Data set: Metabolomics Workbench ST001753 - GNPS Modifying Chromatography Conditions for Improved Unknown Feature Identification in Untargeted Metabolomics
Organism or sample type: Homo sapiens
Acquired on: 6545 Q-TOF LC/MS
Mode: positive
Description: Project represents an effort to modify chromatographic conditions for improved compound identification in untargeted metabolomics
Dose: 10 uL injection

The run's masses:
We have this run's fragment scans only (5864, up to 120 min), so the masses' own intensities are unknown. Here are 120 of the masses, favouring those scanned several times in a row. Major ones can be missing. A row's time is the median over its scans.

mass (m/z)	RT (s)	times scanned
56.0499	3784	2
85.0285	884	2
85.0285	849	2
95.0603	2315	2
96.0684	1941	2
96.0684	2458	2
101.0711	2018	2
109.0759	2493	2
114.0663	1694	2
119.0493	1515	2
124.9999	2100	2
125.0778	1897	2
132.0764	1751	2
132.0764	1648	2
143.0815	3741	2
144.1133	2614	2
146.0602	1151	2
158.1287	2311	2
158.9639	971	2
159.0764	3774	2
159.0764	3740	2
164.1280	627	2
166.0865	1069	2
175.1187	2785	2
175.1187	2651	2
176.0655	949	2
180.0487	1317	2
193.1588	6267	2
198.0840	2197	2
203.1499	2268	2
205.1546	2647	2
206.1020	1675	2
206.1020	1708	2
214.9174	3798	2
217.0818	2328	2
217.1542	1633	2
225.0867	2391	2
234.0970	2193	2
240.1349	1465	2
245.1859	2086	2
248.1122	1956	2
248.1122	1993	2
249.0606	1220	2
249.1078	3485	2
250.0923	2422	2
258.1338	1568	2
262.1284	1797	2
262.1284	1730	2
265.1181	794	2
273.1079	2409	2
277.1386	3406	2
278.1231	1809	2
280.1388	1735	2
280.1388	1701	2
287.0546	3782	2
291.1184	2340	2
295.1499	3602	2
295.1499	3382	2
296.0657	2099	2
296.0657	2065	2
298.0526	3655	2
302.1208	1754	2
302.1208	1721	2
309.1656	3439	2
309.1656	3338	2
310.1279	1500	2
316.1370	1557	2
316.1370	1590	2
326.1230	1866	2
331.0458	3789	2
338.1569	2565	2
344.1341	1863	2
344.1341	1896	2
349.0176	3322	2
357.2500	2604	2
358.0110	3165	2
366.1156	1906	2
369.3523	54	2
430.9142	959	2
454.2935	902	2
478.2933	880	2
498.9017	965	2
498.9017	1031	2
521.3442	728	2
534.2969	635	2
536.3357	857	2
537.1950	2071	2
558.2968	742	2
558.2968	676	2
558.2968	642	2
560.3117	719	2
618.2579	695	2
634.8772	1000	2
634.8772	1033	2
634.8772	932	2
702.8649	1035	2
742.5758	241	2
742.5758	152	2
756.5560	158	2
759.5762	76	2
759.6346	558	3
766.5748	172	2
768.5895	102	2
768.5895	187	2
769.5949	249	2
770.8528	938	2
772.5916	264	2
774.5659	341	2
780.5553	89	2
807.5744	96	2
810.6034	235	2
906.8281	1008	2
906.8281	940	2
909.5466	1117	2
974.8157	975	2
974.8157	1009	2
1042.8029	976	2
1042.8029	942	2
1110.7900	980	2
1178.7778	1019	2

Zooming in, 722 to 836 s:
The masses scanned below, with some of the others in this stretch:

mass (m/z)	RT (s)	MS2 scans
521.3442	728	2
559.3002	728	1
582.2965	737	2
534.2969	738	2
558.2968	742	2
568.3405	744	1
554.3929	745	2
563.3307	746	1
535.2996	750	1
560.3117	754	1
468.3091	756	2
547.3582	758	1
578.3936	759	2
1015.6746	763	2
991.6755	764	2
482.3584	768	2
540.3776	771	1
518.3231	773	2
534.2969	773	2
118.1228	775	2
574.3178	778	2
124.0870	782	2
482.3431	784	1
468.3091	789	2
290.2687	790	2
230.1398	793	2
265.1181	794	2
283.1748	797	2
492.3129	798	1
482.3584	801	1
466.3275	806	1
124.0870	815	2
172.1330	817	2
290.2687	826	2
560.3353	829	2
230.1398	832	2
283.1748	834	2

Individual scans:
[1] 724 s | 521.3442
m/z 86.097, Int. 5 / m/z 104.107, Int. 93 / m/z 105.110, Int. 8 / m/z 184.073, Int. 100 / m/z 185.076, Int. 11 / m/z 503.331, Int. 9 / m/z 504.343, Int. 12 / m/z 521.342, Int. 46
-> A weak lead: LPC 18:2, C26H50NO7P, [M+H]+. The selected precursor is its M+1 isotope peak.

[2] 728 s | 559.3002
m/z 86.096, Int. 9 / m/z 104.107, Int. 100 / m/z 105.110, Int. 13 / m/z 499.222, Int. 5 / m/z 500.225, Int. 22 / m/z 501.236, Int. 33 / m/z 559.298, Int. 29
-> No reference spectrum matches. No formula scored well. Losses from the precursor: C3H9N to 500.225. Fragments with one fitting formula: 104.107 C5H14NO+, 86.096 C5H12N+.

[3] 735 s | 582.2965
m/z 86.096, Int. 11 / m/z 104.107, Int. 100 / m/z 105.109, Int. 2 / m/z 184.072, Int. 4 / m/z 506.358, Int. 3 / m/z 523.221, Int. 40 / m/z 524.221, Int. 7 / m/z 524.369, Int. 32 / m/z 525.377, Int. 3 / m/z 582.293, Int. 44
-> A weak lead: LPC 20:4, C28H50NO7P, [M+K]+.
Peak assignments:
- 582.293: C28H50KNO7P+ (precursor)
- 523.221: C25H41KO7P+ loss of C3H9N
- 104.107: C5H14NO+
- 86.096: C5H12N+

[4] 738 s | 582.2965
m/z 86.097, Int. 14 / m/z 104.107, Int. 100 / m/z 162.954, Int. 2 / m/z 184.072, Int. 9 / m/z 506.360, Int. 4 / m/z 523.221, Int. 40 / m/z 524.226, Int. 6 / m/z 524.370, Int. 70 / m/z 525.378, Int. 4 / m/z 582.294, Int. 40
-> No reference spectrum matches. No formula scored well. Losses from the precursor: C3H9N to 523.221. Fragments with one fitting formula: 104.107 C5H14NO+, 86.097 C5H12N+.

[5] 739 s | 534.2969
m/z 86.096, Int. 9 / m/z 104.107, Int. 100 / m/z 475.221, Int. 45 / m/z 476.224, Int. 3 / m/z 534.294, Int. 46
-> Likely the lipid LPC 16:0 (C24H50NO7P, [M+K]+).
Peak assignments:
- 534.294: C24H50KNO7P+ (precursor)
- 475.221: C21H41KO7P+ loss of C3H9N
- 104.107: C5H14NO+
- 86.096: C5H12N+

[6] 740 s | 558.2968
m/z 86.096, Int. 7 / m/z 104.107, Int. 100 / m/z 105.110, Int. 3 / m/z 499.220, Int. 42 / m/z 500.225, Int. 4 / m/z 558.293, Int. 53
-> A weak lead: LPC 18:2, C26H50NO7P, [M+K]+.
Peak assignments:
- 558.293: C26H50KNO7P+ (precursor)
- 499.220: C23H41KO7P+ loss of C3H9N
- 104.107: C5H14NO+
- 86.096: C5H12N+

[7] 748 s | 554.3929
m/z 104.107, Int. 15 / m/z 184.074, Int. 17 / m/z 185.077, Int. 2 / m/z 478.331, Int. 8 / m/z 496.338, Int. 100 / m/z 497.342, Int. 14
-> Tentative composition C26H57N3O7P+. This scan alone may not settle the call.
Peak assignments:
- 496.338: C24H51NO7P+ loss of C2H6N2
- 478.331: C24H49NO6P+ loss of C2H8N2O
- 184.074: C5H15NO4P+
- 104.107: C5H14NO+

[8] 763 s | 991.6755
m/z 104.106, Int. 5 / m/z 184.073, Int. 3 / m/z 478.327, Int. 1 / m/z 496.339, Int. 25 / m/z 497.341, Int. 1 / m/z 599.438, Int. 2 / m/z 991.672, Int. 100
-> Tentative composition C48H101N2O14P2+.
Peak assignments:
- 991.672: C48H101N2O14P2+ (precursor)
- 478.327: C24H49NO6P+
- 184.073: C5H15NO4P+
- 104.106: C5H14NO+

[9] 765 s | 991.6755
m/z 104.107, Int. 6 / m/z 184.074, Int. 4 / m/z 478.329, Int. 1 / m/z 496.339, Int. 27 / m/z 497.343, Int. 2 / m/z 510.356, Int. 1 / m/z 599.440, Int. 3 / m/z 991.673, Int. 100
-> Tentative composition C48H101N2O14P2+.
Peak assignments:
- 991.673: C48H101N2O14P2+ (precursor)
- 599.440: C29H64N2O8P+
- 184.074: C5H15NO4P+
- 104.107: C5H14NO+

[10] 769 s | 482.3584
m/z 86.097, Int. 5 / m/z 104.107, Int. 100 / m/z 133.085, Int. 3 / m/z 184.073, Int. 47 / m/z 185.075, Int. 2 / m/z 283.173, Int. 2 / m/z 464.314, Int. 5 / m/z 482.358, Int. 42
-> Likely the lipid LPC O-16:0 (C24H52NO6P, [M+H]+).
Peak assignments:
- 482.358: C24H53NO6P+ (precursor)
- 184.073: C5H15NO4P+
- 104.107: C5H14NO+
- 86.097: C5H12N+

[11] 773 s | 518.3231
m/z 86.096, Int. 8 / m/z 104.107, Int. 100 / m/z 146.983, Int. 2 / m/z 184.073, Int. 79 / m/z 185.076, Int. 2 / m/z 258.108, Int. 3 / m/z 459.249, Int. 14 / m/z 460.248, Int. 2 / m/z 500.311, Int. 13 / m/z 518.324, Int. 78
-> Likely the lipid LPC 16:0 (C24H50NO7P, [M+Na]+). This ion alone may not settle the call.
Peak assignments:
- 518.324: C24H50NNaO7P+ (precursor)
- 500.311: C24H48NNaO6P+ loss of H2O
- 459.249: C21H41NaO7P+ loss of C3H9N
- 104.107: C5H14NO+
- 86.096: C5H12N+

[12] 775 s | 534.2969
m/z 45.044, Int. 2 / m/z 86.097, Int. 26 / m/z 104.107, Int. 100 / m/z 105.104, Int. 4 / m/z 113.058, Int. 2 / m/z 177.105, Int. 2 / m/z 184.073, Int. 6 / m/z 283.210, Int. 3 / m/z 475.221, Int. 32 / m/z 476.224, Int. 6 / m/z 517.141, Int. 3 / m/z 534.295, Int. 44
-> Likely the lipid LPC 16:0 (C24H50NO7P, [M+K]+).
Peak assignments:
- 534.295: C24H50KNO7P+ (precursor)
- 475.221: C21H41KO7P+ loss of C3H9N
- 104.107: C5H14NO+
- 86.097: C5H12N+

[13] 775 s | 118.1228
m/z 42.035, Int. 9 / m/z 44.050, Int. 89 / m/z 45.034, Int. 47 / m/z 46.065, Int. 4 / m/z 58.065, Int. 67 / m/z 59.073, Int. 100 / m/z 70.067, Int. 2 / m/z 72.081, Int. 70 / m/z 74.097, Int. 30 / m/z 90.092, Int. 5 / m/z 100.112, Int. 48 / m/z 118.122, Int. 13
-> Likely N,N-Diethylethanolamine, CCN(CC)CCO (C6H15NO, [M+H]+). Class: Organonitrogen compounds.
Peak assignments:
- 118.122: C6H16NO+ (precursor)
- 100.112: C6H14N+ loss of H2O
- 90.092: C4H12NO+ loss of C2H4
- 74.097: C4H12N+ loss of C2H4O
- 72.081: C4H10N+ loss of C2H6O
- 58.065: C3H8N+ loss of C3H8O
- 46.065: C2H8N+ loss of C4H8O
- 45.034: C2H5O+ loss of C4H11N
- 44.050: C2H6N+ loss of C4H10O
- 42.035: C2H4N+
Ranked candidates for C6H15NO [M+H]+:
- N,N-Diethylethanolamine, CCN(CC)CCO 0.80
- other 0.20

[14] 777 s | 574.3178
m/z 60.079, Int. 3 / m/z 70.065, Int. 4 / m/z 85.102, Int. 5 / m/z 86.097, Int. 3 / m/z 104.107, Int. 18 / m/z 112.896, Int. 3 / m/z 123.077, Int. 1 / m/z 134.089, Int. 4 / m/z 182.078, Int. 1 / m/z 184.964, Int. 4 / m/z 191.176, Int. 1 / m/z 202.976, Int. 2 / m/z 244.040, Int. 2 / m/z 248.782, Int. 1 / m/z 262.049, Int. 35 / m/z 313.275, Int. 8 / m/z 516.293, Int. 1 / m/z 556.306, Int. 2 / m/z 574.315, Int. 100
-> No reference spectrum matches. No formula scored well. Fragments with one fitting formula: 104.107 C5H14NO+, 86.097 C5H12N+, 70.065 C4H8N+.

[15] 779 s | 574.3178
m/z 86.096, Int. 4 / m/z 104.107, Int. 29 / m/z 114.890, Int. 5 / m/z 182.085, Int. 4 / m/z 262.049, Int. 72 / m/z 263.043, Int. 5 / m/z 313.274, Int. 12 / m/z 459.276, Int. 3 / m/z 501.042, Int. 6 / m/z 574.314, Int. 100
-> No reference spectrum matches. Ranked ion formulas (unconfirmed): C35H44NO6+, score 0.43. Fragments with one fitting formula: 104.107 C5H14NO+, 86.096 C5H12N+.

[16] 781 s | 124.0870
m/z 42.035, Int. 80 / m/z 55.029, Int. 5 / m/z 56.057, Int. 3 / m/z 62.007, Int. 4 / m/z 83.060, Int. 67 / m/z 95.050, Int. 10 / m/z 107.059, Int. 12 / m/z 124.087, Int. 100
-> Composition C6H10N3+; not identified further. This scan alone may not settle the call.
Peak assignments:
- 124.087: C6H10N3+ (precursor)
- 83.060: C4H7N2+ loss of C2H3N
- 55.029: C2H3N2+ loss of C4H7N
- 42.035: C2H4N+ loss of C4H6N2

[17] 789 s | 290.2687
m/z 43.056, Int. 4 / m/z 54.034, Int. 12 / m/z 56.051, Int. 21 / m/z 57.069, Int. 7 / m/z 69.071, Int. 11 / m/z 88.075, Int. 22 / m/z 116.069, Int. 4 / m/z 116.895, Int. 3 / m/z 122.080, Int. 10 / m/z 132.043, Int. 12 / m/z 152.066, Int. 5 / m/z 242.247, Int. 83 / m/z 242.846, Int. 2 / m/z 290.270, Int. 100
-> Tentatively N,N-bis(2-hydroxyethyl)dodecan-1-amine oxide, CCCCCCCCCCCC[N+]([O-])(CCO)CCO or a related isomer (C16H35NO3, [M+H]+). This scan alone may not settle the call.
Peak assignments:
- 290.270: C16H36NO3+ (precursor)
- 242.247: C15H32NO+ loss of CH4O2
- 88.075: C4H10NO+
- 54.034: C3H4N+

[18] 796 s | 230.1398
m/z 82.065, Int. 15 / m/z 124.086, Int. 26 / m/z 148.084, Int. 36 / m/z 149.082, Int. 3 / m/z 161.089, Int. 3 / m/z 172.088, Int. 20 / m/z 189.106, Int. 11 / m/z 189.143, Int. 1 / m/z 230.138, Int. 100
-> Composition C12H16N5+; not identified further. This scan alone may not settle the call.

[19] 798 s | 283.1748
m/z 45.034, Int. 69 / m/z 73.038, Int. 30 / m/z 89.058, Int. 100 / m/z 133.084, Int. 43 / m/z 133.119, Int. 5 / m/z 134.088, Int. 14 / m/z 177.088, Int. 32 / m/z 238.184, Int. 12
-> Tentative composition C12H27O7+. This spectrum alone may not be enough to confirm it.

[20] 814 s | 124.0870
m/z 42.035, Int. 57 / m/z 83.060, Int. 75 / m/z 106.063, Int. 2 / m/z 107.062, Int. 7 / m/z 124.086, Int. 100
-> Composition C6H10N3+; not identified further. This scan alone may not settle the call.
Peak assignments:
- 124.086: C6H10N3+ (precursor)
- 83.060: C4H7N2+ loss of C2H3N

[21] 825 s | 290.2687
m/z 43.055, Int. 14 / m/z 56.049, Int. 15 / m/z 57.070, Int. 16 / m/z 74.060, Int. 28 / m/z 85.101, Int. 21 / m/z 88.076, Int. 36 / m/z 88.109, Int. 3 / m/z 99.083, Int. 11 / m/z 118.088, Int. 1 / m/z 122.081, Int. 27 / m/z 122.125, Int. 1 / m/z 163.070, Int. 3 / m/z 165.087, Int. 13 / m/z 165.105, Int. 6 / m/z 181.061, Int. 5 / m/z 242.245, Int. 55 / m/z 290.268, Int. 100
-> Composition C16H36NO3+; not identified further. This scan alone may not settle the call.
Peak assignments:
- 290.268: C16H36NO3+ (precursor)
- 122.081: C4H12NO3+ loss of C12H24
- 88.076: C4H10NO+
- 85.101: C6H13+
- 74.060: C3H8NO+
- 57.070: C4H9+
- 56.049: C3H6N+

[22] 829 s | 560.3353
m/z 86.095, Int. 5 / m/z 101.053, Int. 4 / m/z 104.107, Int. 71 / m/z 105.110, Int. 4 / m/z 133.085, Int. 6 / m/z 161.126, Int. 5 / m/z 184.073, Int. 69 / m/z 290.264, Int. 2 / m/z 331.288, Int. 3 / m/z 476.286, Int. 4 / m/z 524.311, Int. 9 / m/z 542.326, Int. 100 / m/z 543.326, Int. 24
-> Likely the lipid LPC 20:4;O (C28H50NO8P, [M+H]+).
Peak assignments:
- 542.326: C28H49NO7P+ loss of H2O
- 524.311: C28H47NO6P+ loss of 2 H2O
- 184.073: C5H15NO4P+
- 104.107: C5H14NO+

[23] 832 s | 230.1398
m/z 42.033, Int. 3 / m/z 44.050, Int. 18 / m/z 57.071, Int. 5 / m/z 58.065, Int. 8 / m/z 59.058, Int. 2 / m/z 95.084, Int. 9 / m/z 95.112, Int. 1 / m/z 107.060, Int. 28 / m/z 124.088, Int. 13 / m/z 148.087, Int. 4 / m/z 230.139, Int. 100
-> Composition C12H16N5+; not identified further. Class: Diazines. This scan alone may not settle the call.
Peak assignments:
- 230.139: C12H16N5+ (precursor)
- 148.087: C8H10N3+ loss of C4H6N2
- 124.088: C6H10N3+ loss of C6H6N2
- 107.060: C6H7N2+ loss of C6H9N3
- 58.065: C3H8N+ loss of C9H8N4
- 44.050: C2H6N+ loss of C10H10N4
- 42.033: C2H4N+ loss of C10H12N4

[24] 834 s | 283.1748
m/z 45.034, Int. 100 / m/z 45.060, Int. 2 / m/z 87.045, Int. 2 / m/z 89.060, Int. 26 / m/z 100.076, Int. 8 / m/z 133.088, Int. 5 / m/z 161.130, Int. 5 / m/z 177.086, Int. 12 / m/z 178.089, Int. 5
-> Tentative composition C12H27O7+. This ion alone may not settle the call.
Peak assignments:
- 89.060: C4H9O2+ loss of C8H18O5
- 45.034: C2H5O+

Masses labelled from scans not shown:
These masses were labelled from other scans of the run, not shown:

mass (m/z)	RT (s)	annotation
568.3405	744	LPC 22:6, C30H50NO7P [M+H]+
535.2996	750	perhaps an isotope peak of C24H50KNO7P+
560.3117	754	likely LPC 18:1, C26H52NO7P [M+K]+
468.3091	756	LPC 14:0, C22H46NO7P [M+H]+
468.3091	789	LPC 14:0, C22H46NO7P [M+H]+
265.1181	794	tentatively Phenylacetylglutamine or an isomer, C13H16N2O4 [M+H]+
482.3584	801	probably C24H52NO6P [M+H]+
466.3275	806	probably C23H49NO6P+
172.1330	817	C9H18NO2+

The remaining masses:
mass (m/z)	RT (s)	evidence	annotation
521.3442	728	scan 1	perhaps an isotope peak of C26H51NO7P+
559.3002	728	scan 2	unlabelled
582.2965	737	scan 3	tentatively LPC 20:4, C28H50NO7P [M+K]+
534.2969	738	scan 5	likely LPC 16:0, C24H50NO7P [M+K]+
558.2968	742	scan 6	tentatively LPC 18:2, C26H50NO7P [M+K]+
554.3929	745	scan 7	tentatively C26H57N3O7P+
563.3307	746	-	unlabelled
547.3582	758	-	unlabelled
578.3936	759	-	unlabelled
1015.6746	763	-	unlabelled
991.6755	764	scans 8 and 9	tentatively C48H101N2O14P2+
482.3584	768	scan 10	likely LPC O-16:0, C24H52NO6P [M+H]+
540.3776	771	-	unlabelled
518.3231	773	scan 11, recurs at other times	likely LPC 16:0, C24H50NO7P [M+Na]+ (perhaps background, or a peak's tail)
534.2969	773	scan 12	likely LPC 16:0, C24H50NO7P [M+K]+
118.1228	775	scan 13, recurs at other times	likely N,N-Diethylethanolamine, C6H15NO [M+H]+, usually a lab contaminant (perhaps background, or a peak's tail)
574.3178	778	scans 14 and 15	unlabelled
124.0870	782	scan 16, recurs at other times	probably C6H10N3+ (perhaps background, or a peak's tail)
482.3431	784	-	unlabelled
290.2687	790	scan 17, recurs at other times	tentatively N,N-bis(2-hydroxyethyl)dodecan-1-amine oxide or an isomer, C16H35NO3 [M+H]+, usually a lab contaminant (perhaps background, or a peak's tail)
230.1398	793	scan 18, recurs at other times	probably C12H16N5+ (perhaps background, or a peak's tail)
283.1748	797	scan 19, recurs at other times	tentatively C12H27O7+ (perhaps background, or a peak's tail)
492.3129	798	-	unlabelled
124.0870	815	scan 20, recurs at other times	probably C6H10N3+ (perhaps background, or a peak's tail)
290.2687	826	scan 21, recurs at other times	probably C16H36NO3+ (perhaps background, or a peak's tail)
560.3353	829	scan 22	likely LPC 20:4;O, C28H50NO8P [M+H]+
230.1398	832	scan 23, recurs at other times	probably C12H16N5+ (perhaps background, or a peak's tail)
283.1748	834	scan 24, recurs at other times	tentatively C12H27O7+ (perhaps background, or a peak's tail)